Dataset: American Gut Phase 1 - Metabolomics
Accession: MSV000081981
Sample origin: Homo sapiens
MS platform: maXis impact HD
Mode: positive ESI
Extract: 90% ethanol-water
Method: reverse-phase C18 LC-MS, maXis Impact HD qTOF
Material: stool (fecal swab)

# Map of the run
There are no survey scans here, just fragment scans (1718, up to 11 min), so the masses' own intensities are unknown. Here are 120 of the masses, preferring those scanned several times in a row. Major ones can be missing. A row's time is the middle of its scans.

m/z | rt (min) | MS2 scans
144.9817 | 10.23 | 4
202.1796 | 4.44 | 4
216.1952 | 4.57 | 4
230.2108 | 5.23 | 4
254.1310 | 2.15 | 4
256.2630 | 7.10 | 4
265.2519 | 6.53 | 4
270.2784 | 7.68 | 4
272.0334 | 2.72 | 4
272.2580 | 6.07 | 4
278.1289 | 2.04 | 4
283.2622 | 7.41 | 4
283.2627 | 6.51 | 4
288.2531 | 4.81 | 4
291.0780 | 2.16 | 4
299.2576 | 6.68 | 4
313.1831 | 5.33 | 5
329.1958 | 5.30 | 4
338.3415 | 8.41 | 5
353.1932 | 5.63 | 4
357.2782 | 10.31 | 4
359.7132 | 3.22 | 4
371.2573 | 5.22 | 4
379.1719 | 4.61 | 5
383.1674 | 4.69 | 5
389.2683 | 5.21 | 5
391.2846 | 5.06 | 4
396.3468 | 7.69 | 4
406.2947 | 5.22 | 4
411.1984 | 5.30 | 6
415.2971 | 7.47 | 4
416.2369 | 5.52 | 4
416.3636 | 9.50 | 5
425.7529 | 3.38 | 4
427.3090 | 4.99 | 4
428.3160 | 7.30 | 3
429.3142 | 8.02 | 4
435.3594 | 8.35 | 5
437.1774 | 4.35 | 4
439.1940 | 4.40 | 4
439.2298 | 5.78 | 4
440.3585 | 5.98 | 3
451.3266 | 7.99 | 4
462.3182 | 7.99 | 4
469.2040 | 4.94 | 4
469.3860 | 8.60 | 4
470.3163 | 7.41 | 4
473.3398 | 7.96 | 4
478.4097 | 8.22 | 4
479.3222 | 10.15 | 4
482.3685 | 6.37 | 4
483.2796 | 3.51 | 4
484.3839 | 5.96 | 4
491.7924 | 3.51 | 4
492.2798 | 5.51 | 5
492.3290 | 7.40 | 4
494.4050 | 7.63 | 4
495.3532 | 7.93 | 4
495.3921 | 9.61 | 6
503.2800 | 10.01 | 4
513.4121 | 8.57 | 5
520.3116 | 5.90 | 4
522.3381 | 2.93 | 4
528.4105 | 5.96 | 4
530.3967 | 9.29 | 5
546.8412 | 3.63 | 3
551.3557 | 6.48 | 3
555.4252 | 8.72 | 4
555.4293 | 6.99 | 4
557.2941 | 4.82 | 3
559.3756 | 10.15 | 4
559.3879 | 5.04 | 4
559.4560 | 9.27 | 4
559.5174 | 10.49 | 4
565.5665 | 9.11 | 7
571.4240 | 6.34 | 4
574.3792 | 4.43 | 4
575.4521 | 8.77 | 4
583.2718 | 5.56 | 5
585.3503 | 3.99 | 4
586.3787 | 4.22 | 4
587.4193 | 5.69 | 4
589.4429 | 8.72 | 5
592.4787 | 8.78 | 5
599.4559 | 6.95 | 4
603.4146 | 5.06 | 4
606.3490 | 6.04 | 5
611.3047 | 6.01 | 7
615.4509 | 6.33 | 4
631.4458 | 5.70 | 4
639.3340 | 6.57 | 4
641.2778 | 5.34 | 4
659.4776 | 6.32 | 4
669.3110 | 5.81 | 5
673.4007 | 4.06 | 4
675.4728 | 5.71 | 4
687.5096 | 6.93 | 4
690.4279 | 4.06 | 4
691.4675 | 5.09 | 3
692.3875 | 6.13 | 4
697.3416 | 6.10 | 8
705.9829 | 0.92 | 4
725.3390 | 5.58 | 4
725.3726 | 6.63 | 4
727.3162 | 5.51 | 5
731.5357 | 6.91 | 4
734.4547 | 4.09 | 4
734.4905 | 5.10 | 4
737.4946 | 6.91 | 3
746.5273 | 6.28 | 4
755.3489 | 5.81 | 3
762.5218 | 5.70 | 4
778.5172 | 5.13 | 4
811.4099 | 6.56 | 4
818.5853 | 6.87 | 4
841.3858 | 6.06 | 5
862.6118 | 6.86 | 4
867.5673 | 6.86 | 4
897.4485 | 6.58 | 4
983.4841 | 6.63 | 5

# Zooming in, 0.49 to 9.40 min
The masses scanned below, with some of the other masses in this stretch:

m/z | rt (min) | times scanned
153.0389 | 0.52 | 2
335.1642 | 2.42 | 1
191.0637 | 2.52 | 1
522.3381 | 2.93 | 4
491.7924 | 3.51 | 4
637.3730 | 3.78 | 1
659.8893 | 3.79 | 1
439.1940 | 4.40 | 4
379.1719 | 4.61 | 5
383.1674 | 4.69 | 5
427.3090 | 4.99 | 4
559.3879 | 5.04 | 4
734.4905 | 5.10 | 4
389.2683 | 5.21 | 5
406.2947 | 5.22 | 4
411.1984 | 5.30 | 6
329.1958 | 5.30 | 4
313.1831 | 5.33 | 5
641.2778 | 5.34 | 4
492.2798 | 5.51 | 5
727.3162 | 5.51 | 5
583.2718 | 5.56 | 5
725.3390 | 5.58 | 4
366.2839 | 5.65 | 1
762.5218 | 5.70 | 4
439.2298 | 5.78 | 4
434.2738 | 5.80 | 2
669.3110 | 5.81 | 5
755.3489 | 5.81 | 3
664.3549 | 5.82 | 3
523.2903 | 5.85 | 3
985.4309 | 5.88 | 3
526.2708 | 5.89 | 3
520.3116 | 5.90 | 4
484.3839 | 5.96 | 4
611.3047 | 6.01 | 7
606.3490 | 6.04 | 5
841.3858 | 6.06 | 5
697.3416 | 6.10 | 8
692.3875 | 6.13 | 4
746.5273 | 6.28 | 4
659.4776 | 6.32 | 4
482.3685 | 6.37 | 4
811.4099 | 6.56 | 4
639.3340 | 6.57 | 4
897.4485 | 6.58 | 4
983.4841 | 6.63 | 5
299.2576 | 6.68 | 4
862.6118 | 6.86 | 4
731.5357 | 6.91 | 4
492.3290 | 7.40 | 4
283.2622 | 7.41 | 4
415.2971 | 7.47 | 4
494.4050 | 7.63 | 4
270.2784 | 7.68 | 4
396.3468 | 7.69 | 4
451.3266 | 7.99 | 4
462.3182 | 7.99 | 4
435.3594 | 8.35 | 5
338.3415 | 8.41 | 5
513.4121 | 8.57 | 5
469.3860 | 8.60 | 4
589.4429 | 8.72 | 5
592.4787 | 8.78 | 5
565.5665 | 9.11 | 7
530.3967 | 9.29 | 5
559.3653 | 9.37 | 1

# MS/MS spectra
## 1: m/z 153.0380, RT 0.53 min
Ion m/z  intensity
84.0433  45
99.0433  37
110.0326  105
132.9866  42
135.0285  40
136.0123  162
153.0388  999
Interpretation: Losses from the precursor: NH3 to 136.0123, HNCO to 110.0326. No confident formula. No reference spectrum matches.

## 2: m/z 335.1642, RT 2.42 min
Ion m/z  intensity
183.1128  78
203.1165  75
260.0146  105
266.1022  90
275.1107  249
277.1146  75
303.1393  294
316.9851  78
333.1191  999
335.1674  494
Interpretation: No confident formula. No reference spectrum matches.

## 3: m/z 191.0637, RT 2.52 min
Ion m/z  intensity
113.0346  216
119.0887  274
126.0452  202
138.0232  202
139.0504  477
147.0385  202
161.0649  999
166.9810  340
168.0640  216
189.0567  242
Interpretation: No confident formula. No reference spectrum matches.

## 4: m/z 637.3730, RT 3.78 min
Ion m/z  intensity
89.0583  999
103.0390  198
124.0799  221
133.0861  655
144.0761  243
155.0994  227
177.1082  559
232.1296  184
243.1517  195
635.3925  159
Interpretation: Tentative composition C36H54NaO8+. This scan alone may not settle the call.

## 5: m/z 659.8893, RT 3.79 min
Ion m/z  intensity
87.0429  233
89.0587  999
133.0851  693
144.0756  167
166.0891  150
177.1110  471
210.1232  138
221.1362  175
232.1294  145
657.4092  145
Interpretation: Small ions: 144.0756 C5H10N3O2+, 89.0587 C4H9O2+, 87.0429 C4H7O2+. Possible markers: 89.0587 (polyethylene glycol unit). No confident formula. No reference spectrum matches.

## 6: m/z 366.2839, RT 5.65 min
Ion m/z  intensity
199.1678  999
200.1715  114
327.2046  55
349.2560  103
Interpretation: Tentatively 2-[2-[2-(2-hydroxyethoxy)ethoxy]ethoxy]ethyl decanoate, CCCCCCCCCC(=O)OCCOCCOCCOCCO or a related isomer (C18H36O6, [M+NH4]+). Class: Fatty Acyls.
Ranked candidates for C18H36O6 [M+NH4]+: 0.43 2-[2-[2-(2-hydroxyethoxy)ethoxy]ethoxy]ethyl decanoate, CCCCCCCCCC(=O)OCCOCCOCCOCCO; 0.57 something else
Peak formulas, by exact mass: 349.2560 C18H37O6+ loss of NH3; 199.1678 C12H23O2+

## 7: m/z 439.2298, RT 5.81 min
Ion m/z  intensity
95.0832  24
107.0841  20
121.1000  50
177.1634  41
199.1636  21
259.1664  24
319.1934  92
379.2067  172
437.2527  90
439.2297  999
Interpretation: Tentative composition C21H36NaO8+. This scan alone may not settle the call.
Peak formulas, by exact mass: 439.2297 C21H36NaO8+ precursor; 379.2067 C19H32NaO6+ loss of C2H4O2; 259.1664 C15H24NaO2+; 177.1634 C13H21+; 121.1000 C9H13+

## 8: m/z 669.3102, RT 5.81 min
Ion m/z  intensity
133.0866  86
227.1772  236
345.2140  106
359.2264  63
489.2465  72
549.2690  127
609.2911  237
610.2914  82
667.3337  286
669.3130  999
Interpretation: Losses from the precursor: C6H12O6 to 489.2465. Small ions: 133.0866 C6H13O3+. Possible markers: 133.0866 (polyethylene glycol unit). No confident formula. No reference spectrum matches.

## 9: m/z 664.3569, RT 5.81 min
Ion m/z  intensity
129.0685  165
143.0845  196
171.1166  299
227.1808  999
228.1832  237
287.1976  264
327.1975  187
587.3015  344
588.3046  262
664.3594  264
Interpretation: Tentative composition C31H54NO14+. This ion alone may not settle the call.

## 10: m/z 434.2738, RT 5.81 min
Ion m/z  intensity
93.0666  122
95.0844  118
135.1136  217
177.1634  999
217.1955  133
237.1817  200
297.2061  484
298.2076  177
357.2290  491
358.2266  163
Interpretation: C21H40NO8+; most likely C21H36O8 as [M+NH4]+. No structure assigned. This scan alone may not settle the call.
Peak formulas, by exact mass: 297.2061 C17H29O4+; 217.1955 C16H25+; 177.1634 C13H21+; 95.0844 C7H11+

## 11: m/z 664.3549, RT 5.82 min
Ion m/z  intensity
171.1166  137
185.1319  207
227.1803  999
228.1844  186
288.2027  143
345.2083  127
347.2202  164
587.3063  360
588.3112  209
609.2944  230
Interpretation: Tentative composition C31H54NO14+. This ion alone may not settle the call.
Peak formulas, by exact mass: 609.2944 C27H47NO14+•; 588.3112 C29H48O12+•; 587.3063 C29H47O12+ loss of C2H7NO2; 347.2202 C21H31O4+; 345.2083 C24H27NO+•; 227.1803 C17H23+; 185.1319 C14H17+; 171.1166 C13H15+

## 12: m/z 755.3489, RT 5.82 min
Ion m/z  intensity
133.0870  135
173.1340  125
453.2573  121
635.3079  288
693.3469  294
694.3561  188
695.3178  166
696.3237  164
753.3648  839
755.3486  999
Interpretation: No confident formula. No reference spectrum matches.

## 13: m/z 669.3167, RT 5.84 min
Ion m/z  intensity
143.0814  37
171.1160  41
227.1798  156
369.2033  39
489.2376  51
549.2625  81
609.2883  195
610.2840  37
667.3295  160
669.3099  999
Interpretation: Small ions: 171.1160 C13H15+. No confident formula. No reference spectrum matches.

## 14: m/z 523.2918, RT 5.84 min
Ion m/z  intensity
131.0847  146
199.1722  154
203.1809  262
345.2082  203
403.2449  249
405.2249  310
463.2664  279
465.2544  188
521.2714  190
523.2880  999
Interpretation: Tentative composition C28H43O9+. This scan alone may not settle the call.

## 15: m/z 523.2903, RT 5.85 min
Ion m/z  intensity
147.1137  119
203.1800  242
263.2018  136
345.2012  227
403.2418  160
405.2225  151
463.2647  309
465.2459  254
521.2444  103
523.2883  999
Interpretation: Tentative composition C26H44NaO9+. This scan alone may not settle the call.
Peak formulas, by exact mass: 523.2883 C26H44NaO9+ precursor; 463.2647 C24H40NaO7+ loss of C2H4O2; 405.2225 C21H34NaO6+; 345.2012 C19H30NaO4+; 203.1800 C15H23+

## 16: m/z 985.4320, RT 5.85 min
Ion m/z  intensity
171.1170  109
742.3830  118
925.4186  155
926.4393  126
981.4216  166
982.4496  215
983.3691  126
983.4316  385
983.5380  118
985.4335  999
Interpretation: Small ions: 171.1170 C13H15+. No confident formula. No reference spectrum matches.

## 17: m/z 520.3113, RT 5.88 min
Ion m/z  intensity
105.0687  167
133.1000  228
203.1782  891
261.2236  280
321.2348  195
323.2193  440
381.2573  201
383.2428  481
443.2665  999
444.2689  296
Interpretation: Composition C25H46NO10+; not identified further. This scan alone may not settle the call.

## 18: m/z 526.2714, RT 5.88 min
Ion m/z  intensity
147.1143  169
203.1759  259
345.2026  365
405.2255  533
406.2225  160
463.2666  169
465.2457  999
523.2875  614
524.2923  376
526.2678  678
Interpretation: No confident formula. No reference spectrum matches.

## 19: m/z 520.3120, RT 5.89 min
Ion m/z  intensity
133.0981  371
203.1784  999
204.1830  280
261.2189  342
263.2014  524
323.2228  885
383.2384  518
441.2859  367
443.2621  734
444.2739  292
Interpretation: Composition C25H46NO10+; not identified further. This scan alone may not settle the call.

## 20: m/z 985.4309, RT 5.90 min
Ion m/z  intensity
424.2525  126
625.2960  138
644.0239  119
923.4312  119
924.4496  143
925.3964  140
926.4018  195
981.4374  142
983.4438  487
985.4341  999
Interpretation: No confident formula. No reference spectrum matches.

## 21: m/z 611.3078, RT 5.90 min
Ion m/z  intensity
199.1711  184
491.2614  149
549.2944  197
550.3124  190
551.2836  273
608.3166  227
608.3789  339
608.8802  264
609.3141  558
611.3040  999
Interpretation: Tentative composition C29H48NaO12+. This scan alone may not settle the call.

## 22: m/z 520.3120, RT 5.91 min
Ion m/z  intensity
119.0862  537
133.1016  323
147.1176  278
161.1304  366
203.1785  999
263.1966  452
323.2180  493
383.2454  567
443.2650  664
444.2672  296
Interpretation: Composition C25H46NO10+; not identified further.

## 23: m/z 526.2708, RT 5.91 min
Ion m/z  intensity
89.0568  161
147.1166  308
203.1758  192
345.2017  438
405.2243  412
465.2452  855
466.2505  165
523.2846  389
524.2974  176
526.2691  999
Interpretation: Small ions: 147.1166 C11H15+. No confident formula. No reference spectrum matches.

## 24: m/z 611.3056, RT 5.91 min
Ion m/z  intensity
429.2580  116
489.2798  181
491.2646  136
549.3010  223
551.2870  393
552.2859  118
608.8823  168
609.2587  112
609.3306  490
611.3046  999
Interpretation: Tentative composition C29H48NaO12+. This scan alone may not settle the call.

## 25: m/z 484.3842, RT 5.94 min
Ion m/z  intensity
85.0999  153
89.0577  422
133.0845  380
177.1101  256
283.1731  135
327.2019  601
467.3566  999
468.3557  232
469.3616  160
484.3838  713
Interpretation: Tentative composition C24H54NO8+. This scan alone may not settle the call.
Ranked candidates for C24H50O8 [M+NH4]+: 0.30 CCCCCCCCCCOCCOCCOCCOCCOCCOCCOCCO; 0.03 CCCCCCC(CCC)OCCOCCOCCOCCOCCOCCOCCO; 0.67 something else
Peak formulas, by exact mass: 484.3838 C24H54NO8+ precursor; 467.3566 C24H51O8+ loss of NH3; 327.2019 C14H31O8+; 283.1731 C12H27O7+

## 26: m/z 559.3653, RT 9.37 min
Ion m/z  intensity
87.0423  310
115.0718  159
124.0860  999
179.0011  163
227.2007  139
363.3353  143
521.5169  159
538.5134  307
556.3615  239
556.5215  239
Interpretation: Small ions: 124.0860 C6H10N3+. No confident formula. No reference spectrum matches.

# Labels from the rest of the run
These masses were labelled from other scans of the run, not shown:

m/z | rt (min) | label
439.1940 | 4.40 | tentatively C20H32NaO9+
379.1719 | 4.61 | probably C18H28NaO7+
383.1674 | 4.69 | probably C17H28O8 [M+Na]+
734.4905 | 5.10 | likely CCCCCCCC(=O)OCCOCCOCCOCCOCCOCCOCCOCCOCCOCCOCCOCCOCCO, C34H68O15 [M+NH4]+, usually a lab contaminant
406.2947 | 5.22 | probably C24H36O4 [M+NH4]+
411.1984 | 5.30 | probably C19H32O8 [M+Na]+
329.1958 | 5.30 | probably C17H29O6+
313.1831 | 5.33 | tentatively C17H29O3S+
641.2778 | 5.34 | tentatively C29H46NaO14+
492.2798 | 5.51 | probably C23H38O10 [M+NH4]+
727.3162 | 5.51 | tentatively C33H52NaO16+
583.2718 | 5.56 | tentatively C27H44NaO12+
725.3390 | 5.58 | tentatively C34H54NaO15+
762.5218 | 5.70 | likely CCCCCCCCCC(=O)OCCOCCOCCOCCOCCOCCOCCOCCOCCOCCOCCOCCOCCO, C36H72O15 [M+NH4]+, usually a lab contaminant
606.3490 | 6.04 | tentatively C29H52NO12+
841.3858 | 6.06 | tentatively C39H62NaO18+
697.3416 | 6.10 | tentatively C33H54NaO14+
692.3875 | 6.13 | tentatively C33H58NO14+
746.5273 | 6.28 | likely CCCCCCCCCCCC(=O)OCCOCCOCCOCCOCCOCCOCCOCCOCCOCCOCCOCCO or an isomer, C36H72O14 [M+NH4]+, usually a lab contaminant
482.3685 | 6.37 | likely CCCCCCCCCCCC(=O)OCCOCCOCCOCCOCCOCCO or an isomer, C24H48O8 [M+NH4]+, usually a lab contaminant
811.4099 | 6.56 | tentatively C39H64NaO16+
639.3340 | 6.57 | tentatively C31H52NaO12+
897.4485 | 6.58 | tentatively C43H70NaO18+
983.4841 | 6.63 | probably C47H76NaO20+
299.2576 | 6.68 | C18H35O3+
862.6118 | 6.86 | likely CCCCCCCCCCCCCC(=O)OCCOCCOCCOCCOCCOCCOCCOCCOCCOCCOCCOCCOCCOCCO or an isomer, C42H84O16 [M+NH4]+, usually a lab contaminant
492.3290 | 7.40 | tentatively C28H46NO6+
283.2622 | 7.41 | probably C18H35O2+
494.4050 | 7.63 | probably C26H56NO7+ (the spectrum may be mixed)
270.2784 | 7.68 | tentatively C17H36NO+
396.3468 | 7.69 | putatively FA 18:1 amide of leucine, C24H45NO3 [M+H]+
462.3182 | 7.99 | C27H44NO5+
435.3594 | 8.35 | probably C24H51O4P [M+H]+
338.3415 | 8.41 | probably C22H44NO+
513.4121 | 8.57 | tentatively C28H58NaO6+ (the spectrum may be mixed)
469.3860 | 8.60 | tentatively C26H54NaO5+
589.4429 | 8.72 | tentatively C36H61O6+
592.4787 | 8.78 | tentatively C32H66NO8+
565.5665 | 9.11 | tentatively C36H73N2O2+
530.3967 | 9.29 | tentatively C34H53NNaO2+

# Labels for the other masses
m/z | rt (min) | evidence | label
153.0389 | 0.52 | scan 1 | unlabelled
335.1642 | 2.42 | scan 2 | unlabelled
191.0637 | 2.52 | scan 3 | unlabelled
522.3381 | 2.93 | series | probably an ethoxylated polymer, in a series with steps of C2H4O
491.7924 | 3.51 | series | probably an ethoxylated polymer, in a series with steps of C2H4O
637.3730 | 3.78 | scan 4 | tentatively C36H54NaO8+, in a PEG-type series, so probably a contaminant
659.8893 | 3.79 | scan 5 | unlabelled
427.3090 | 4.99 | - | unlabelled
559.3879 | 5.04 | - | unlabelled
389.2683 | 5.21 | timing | probably [M+H]+ of the molecule that gives 406.2947 (C24H36O4)
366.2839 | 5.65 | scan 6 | tentatively 2-[2-[2-(2-hydroxyethoxy)ethoxy]ethoxy]ethyl decanoate or an isomer, C18H36O6 [M+NH4]+, usually a lab contaminant
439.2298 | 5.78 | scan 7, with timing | probably [M+Na]+ of the molecule that gives 434.2738 (C21H36O8)
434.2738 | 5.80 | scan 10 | probably C21H36O8 [M+NH4]+
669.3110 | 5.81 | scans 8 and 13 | unlabelled
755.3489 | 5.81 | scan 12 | unlabelled
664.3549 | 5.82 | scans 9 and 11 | tentatively C31H54NO14+
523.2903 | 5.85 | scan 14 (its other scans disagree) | tentatively C28H43O9+
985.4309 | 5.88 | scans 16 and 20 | unlabelled
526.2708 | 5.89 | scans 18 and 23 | unlabelled
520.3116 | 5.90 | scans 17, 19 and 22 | probably C25H46NO10+
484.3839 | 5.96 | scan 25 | tentatively C24H54NO8+, in a PEG-type series, so probably a contaminant
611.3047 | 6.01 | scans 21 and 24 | tentatively C29H48NaO12+
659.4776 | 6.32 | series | probably an ethoxylated polymer, in a series with steps of C2H4O
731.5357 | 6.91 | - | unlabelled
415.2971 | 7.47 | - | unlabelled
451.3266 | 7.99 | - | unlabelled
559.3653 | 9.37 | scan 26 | unlabelled

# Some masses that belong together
- At 5.22 min, 2 masses probably come from one molecule, C24H36O4: 406.2947 [M+NH4]+ and 389.2683 [M+H]+.
- At 5.80 min, 2 masses probably come from one molecule, C21H36O8: 434.2738 [M+NH4]+ and 439.2298 [M+Na]+.